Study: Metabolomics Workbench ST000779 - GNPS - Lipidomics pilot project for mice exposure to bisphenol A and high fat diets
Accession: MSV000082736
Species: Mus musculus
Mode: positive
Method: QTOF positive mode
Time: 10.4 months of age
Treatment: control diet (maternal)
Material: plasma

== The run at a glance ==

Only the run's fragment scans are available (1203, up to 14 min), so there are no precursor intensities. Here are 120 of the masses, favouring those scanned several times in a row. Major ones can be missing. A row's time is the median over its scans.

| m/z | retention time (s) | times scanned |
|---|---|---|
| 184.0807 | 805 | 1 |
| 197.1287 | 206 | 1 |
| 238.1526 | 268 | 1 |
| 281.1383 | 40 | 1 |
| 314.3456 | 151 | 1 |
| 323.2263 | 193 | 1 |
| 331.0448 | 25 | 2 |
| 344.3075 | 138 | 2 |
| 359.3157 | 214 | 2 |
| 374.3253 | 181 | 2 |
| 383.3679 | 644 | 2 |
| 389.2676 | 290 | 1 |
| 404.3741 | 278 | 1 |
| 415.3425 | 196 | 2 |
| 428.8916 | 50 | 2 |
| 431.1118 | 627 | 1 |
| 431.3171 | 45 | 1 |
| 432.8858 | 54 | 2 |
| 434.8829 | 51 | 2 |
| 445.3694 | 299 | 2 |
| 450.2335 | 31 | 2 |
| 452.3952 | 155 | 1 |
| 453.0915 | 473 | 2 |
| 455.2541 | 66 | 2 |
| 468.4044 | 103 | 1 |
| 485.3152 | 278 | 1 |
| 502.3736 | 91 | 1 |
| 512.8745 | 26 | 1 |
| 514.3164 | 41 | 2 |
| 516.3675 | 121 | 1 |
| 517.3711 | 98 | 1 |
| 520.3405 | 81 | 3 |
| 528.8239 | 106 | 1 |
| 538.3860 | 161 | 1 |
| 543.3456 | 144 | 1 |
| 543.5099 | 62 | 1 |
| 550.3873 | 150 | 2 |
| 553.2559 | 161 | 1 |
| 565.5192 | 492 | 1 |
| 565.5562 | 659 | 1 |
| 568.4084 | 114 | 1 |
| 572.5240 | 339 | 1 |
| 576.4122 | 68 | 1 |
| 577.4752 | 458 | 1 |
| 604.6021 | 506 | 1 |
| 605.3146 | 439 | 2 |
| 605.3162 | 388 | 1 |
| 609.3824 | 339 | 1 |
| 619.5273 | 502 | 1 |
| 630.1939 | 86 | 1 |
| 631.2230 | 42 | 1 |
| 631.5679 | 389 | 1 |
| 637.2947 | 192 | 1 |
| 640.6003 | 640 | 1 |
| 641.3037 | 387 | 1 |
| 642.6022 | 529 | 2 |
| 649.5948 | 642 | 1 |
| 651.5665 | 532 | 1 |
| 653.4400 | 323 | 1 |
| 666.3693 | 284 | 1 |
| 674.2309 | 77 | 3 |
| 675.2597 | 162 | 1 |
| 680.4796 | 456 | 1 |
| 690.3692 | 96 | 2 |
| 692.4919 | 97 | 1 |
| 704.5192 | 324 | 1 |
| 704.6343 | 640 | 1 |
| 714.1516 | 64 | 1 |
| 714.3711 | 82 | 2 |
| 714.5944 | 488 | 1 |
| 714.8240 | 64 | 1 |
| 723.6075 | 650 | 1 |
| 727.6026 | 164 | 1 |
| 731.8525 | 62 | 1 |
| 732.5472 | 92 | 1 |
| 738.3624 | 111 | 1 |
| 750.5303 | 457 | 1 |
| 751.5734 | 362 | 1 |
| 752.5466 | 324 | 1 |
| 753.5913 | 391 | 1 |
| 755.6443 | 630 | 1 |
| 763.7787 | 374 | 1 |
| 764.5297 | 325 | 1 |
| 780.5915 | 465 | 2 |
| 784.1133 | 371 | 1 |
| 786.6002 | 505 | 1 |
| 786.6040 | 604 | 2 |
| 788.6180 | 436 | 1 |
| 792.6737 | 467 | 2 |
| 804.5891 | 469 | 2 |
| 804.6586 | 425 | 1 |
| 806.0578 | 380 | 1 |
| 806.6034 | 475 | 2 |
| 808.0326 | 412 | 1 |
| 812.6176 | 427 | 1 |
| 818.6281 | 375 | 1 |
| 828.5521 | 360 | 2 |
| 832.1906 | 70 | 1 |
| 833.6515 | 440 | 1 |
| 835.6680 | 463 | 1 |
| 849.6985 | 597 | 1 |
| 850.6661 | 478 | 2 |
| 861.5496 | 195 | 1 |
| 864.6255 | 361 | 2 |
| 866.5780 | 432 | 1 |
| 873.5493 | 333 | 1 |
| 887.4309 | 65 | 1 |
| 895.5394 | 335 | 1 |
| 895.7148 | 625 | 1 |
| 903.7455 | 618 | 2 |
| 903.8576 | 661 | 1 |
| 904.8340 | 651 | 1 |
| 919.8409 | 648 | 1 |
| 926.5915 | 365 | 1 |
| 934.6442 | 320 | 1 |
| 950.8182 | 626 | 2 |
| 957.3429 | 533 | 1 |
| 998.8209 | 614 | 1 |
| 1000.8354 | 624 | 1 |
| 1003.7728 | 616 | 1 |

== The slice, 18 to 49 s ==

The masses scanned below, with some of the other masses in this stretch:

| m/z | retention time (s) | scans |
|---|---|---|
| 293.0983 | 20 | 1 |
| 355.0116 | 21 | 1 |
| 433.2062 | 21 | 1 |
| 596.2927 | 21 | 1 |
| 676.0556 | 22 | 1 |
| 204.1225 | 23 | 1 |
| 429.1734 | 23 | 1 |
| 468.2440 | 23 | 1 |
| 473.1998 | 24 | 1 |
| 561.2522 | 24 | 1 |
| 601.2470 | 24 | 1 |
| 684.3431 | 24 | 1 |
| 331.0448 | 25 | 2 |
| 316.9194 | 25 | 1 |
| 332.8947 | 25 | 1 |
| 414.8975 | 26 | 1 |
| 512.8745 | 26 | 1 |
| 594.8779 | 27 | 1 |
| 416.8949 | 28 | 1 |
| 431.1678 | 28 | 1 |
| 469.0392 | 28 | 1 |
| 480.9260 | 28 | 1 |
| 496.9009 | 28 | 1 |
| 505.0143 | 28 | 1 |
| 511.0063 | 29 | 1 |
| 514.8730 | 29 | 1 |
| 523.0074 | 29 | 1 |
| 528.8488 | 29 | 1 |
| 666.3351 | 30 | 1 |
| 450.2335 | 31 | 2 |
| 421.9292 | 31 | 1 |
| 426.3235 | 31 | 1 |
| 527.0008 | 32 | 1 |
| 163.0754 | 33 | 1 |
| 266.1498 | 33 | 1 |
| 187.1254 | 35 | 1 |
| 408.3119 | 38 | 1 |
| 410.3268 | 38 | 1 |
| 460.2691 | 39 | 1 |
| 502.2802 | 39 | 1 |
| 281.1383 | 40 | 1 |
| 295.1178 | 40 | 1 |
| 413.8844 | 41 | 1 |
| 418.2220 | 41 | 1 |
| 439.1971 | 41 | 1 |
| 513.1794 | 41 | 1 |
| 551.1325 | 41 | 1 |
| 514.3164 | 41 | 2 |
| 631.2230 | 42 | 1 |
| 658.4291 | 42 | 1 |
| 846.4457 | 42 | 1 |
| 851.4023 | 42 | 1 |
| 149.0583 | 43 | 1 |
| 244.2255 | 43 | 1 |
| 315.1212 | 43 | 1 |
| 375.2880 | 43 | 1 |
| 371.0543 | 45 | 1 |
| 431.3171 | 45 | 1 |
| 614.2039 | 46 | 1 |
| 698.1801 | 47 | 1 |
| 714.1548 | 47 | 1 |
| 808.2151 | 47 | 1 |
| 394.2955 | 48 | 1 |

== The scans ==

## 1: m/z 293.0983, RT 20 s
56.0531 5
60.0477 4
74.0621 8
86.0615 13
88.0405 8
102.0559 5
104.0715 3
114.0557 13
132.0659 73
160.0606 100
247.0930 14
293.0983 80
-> [M+H]+, C10H16N2O8, O=C(O)CN(CCN(CC(=O)O)CC(=O)O)CC(=O)O, EDTA [level 2].
Peak formulas, by exact mass: 293.0983 C10H17N2O8+ (precursor); 247.0930 C9H15N2O6+ (loss of CH2O2); 160.0606 C6H10NO4+ (loss of C4H7NO4); 132.0659 C5H10NO3+ (loss of C5H7NO5); 114.0557 C5H8NO2+ (loss of C5H9NO6); 104.0715 C4H10NO2+ (loss of C6H7NO6); 102.0559 C4H8NO2+ (loss of C6H9NO6); 88.0405 C3H6NO2+

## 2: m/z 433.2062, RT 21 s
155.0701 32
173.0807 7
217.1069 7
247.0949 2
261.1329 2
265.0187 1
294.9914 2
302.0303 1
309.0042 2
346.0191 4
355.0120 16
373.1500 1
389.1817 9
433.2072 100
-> Ion formula probably C20H33O10+. This ion alone may not settle the call. Confidence 0.79.
Peak formulas, by exact mass: 433.2072 C20H33O10+ (precursor); 389.1817 C18H29O9+ (loss of C2H4O); 261.1329 C12H21O6+ (loss of C8H12O4); 217.1069 C10H17O5+; 173.0807 C8H13O4+; 155.0701 C8H11O3+

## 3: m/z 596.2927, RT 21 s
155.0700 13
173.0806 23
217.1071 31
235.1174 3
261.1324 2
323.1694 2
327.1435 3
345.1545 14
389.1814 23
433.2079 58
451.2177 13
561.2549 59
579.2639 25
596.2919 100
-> Ion formula probably C26H46NO14+. Confidence 0.54.
Peak formulas, by exact mass: 596.2919 C26H46NO14+ (precursor); 579.2639 C26H43O14+ (loss of NH3); 561.2549 C26H41O13+ (loss of H2O + NH3); 451.2177 C20H35O11+ (loss of C6H11NO3); 433.2079 C20H33O10+ (loss of C6H13NO4); 389.1814 C18H29O9+; 345.1545 C16H25O8+; 327.1435 C16H23O7+; 323.1694 C14H27O8+; 235.1174 C10H19O6+; 217.1071 C10H17O5+; 173.0806 C8H13O4+; 155.0700 C8H11O3+

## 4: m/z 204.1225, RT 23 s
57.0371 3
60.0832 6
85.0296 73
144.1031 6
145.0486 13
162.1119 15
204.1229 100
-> Composition C9H18NO4+; not identified further. This scan alone may not settle the call. Confidence 0.97.
Peak formulas, by exact mass: 204.1229 C9H18NO4+ (precursor); 162.1119 C7H16NO3+ (loss of C2H2O); 144.1031 C7H14NO2+ (loss of C2H4O2); 85.0296 C4H5O2+ (loss of C5H13NO2)

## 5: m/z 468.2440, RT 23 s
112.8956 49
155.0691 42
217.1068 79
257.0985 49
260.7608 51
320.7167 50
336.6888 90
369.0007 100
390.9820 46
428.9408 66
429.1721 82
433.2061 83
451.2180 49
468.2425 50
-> Ion formula probably C20H38NO11+. This ion alone may not settle the call. Much of the strong signal is not assigned to this ion.

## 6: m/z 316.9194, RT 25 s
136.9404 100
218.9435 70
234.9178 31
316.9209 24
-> Likely salt cluster ion: C4H9O8PNaK2+. Confidence 0.97.

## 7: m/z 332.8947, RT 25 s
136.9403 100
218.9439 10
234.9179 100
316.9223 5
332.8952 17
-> Reads as inorganic or metal-containing ion. Confidence 0.80.

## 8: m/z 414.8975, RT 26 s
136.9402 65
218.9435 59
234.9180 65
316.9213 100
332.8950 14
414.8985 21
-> Reads as inorganic or metal-containing ion. Confidence 0.80.

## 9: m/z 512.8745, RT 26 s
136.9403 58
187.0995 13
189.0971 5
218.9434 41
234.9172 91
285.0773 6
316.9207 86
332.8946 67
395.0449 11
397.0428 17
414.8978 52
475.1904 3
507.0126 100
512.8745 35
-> Reads as inorganic or metal-containing ion. Confidence 0.80.

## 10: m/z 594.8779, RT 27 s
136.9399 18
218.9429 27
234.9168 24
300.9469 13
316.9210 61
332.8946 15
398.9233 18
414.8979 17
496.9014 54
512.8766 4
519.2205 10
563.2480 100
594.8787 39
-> Reads as inorganic or metal-containing ion. Confidence 0.80.

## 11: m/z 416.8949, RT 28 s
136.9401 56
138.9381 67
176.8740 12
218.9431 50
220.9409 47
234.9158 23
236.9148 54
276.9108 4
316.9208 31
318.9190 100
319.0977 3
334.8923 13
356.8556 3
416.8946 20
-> Reads as inorganic or metal-containing ion. Confidence 0.80.

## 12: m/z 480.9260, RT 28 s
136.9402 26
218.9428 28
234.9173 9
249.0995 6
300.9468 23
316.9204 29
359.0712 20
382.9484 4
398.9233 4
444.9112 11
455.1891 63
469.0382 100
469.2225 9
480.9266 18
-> Reads as inorganic or metal-containing ion. This scan alone may not settle the call. Confidence 0.73.

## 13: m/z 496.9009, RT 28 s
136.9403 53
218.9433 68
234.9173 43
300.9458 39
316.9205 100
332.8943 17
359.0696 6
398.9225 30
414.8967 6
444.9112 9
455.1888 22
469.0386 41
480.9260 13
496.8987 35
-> Reads as inorganic or metal-containing ion. Confidence 0.80.

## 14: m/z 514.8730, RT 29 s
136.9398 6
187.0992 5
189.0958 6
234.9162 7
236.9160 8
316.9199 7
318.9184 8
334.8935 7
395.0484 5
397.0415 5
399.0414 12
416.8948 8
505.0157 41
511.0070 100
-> Reads as inorganic or metal-containing ion. This scan alone may not settle the call. Confidence 0.76.

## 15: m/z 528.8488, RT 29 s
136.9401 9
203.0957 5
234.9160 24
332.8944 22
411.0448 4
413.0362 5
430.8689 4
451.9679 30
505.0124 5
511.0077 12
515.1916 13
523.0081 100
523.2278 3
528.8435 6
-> Reads as inorganic or metal-containing ion. This scan alone may not settle the call. Confidence 0.78.

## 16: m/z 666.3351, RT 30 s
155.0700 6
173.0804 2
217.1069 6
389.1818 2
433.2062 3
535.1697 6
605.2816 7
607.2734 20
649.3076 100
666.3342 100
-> Likely formula C30H48O15 ([M+NH4]+, ion C30H52NO15+). Confidence 0.73. Class: Carboxylic acids and derivatives.
Peak formulas, by exact mass: 666.3342 C30H52NO15+ (precursor); 649.3076 C30H49O15+ (loss of NH3); 605.2816 C28H45O14+ (loss of C2H7NO); 217.1069 C10H17O5+; 155.0700 C8H11O3+
Candidates for C30H48O15 [M+NH4]+, with the chance of each: 0.20 O=C1CCCCC(=O)OCCOCCOC(=O)CCCCC(=O)OCCOCCOC(=O)CCCCC(=O)OCCOCCO1 (in silico); 0.80 other

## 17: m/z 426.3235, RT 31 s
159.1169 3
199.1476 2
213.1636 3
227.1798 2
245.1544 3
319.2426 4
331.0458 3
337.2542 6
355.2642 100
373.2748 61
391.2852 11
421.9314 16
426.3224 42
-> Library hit: cholic acid; C24H40O5; [M+NH4]+; CC(CCC(=O)O)C1CCC2C3C(O)CC4CC(O)CCC4(C)C3CC(O)C12C.
Peak formulas, by exact mass: 426.3224 C24H44NO5+ (precursor); 391.2852 C24H39O4+ (loss of H2O + NH3); 373.2748 C24H37O3+ (loss of 2 H2O + NH3); 355.2642 C24H35O2+; 337.2542 C24H33O+; 227.1798 C17H23+; 213.1636 C16H21+; 199.1476 C15H19+; 159.1169 C12H15+

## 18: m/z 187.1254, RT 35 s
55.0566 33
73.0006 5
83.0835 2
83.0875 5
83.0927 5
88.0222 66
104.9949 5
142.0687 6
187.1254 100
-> Ion formula probably C9H19N2S+. This spectrum alone may not be enough to confirm it. Confidence 0.58.
Peak formulas, by exact mass: 187.1254 C9H19N2S+ (precursor); 142.0687 C7H12NS+ (loss of C2H7N); 88.0222 C3H6NS+ (loss of C6H13N)
Candidates for C9H18N2S [M+H]+, with the chance of each: 0.41 3-cyclohexyl-1,1-dimethylthiourea, CN(C)C(=S)NC1CCCCC1; 0.59 other

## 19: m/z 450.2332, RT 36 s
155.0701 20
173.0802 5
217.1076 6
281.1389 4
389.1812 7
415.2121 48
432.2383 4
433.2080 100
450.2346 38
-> Likely 1,4,7,14,17,20-hexaoxacyclohexacosane-8,13,21,26-tetrone, O=C1CCCCC(=O)OCCOCCOC(=O)CCCCC(=O)OCCOCCO1 (C20H32O10, [M+NH4]+). Confidence 0.71.
Peak formulas, by exact mass: 450.2346 C20H36NO10+ (precursor); 433.2080 C20H33O10+ (loss of NH3); 389.1812 C18H29O9+ (loss of C2H7NO); 217.1076 C10H17O5+; 155.0701 C8H11O3+
Candidates for C20H32O10 [M+NH4]+, with the chance of each: 0.71 1,4,7,14,17,20-hexaoxacyclohexacosane-8,13,21,26-tetrone, O=C1CCCCC(=O)OCCOCCOC(=O)CCCCC(=O)OCCOCCO1; 0.29 other

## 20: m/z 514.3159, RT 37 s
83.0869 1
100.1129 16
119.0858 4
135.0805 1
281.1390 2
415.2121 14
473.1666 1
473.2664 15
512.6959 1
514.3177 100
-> Small ions: 119.0858 C9H11+, 100.1129 C6H14N+.

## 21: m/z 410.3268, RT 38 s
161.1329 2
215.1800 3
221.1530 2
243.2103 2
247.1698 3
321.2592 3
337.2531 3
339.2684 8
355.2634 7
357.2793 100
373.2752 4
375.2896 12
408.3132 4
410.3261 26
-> [M+NH4]+ of C24H40O4: ChenoDeoxyCholic acid, CC(CCC(=O)O)C1CCC2C3C(O)CC4CC(O)CCC4(C)C3CCC12C, or an isomer much like it. Confidence 0.95.
Peak formulas, by exact mass: 410.3261 C24H44NO4+ (precursor); 375.2896 C24H39O3+ (loss of H2O + NH3); 357.2793 C24H37O2+ (loss of 2 H2O + NH3); 339.2684 C24H35O+

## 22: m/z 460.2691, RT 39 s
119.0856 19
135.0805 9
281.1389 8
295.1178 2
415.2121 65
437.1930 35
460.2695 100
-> Neutral losses: C2H7N to 415.2121. Small ions: 119.0856 C9H11+.

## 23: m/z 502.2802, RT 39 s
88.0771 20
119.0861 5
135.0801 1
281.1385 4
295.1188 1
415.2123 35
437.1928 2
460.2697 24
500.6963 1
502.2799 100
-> Neutral losses: C2H2O to 460.2697. Small ions: 119.0861 C9H11+.

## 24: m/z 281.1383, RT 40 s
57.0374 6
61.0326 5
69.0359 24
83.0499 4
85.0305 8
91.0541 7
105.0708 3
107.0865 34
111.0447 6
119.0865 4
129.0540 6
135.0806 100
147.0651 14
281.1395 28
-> Composition C15H21O5+; not identified further. Confidence 1.00.
Peak formulas, by exact mass: 281.1395 C15H21O5+ (precursor); 147.0651 C6H11O4+ (loss of C9H10O); 135.0806 C9H11O+ (loss of C6H10O4); 129.0540 C6H9O3+ (loss of C9H12O2); 119.0865 C9H11+ (loss of C6H10O5); 111.0447 C6H7O2+ (loss of C9H14O3); 107.0865 C8H11+ (loss of C7H10O5); 91.0541 C7H7+ (loss of C8H14O5); 83.0499 C5H7O+ (loss of C10H14O4)
Candidates for C15H22O6 [M+H-H2O]+, with the chance of each: 0.27 Cc1ccc(C2OC(CO)C(O)C(C(O)CO)O2)cc1C; 0.09 Cc1ccc(C2OCC(O)C(C(O)C(O)CO)O2)cc1C; 0.07 Cc1ccc(C2OCC(O)C(C(O)C(O)CO)O2)c(C)c1; 0.57 other

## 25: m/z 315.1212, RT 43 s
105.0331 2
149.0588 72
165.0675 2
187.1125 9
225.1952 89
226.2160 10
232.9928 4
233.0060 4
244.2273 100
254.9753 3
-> Ion formula probably C18H19O5+. This scan alone may not settle the call. Much of the strong signal is not assigned to this ion.

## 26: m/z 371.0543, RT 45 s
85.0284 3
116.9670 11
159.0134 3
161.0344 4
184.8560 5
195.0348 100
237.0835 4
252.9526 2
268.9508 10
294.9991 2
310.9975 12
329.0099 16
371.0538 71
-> Reads as metal adduct ion. Confidence 0.78.

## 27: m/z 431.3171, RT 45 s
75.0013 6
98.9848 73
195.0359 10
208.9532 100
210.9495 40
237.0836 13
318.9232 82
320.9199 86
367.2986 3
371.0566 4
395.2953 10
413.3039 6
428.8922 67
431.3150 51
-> Ion formula probably C27H43O4+. This scan alone may not settle the call. Much of the strong signal is not assigned to this ion.

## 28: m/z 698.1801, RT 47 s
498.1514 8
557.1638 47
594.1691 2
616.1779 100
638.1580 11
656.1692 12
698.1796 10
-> Neutral losses: C2H2O to 656.1692, C2H4O2 to 638.1580, C2H8NO4P to 557.1638.

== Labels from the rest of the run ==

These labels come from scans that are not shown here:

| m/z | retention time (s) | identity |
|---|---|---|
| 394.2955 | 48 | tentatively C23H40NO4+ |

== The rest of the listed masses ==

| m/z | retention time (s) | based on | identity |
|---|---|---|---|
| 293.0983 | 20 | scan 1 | putatively EDTA, C10H16N2O8 [M+H]+, usually a lab contaminant |
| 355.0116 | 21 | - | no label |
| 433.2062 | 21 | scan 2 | tentatively C20H33O10+ |
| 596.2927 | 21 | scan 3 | tentatively C26H46NO14+ |
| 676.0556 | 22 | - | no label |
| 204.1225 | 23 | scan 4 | probably C9H18NO4+ |
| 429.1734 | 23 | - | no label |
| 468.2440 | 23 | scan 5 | tentatively C20H38NO11+ (the spectrum may be mixed) |
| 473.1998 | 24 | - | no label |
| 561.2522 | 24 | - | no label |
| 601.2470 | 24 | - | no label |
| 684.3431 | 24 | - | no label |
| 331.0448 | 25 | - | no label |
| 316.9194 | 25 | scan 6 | probably a salt cluster ion |
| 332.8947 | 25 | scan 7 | probably an inorganic or metal-containing ion |
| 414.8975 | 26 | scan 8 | probably an inorganic or metal-containing ion |
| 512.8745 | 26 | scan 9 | probably an inorganic or metal-containing ion |
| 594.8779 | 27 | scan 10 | probably an inorganic or metal-containing ion |
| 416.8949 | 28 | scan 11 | probably an inorganic or metal-containing ion |
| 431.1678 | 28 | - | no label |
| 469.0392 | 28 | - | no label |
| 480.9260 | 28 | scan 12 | probably an inorganic or metal-containing ion |
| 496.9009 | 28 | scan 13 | probably an inorganic or metal-containing ion |
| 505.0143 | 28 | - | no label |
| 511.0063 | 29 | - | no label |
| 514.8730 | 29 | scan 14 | probably an inorganic or metal-containing ion |
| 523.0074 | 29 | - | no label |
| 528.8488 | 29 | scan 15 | probably an inorganic or metal-containing ion |
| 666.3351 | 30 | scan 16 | probably C30H48O15 [M+NH4]+ |
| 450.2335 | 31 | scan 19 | likely 1,4,7,14,17,20-hexaoxacyclohexacosane-8,13,21,26-tetrone, C20H32O10 [M+NH4]+, usually a lab contaminant |
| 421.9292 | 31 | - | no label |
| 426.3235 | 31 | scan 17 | putatively cholic acid, C24H40O5 [M+NH4]+ |
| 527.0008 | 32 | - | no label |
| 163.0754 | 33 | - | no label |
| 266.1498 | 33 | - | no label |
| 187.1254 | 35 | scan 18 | tentatively C9H19N2S+ |
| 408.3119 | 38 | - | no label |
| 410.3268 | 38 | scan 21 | ChenoDeoxyCholic acid or an isomer, C24H40O4 [M+NH4]+ |
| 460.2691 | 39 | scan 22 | no label |
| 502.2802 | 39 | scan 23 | no label |
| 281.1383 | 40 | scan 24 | C15H21O5+ |
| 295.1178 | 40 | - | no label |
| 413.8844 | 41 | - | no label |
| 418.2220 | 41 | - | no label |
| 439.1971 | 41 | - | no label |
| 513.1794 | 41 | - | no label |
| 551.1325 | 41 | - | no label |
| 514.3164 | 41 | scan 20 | no label |
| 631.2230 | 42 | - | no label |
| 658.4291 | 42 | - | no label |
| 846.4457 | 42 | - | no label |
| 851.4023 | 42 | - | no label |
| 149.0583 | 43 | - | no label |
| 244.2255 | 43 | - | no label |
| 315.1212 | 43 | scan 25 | tentatively C18H19O5+ (the spectrum may be mixed) |
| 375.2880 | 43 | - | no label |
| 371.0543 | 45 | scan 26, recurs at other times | probably a metal adduct ion (perhaps background, or a peak's tail) |
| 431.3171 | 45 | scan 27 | tentatively C27H43O4+ (the spectrum may be mixed) |
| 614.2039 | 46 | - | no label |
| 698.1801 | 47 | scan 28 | no label |
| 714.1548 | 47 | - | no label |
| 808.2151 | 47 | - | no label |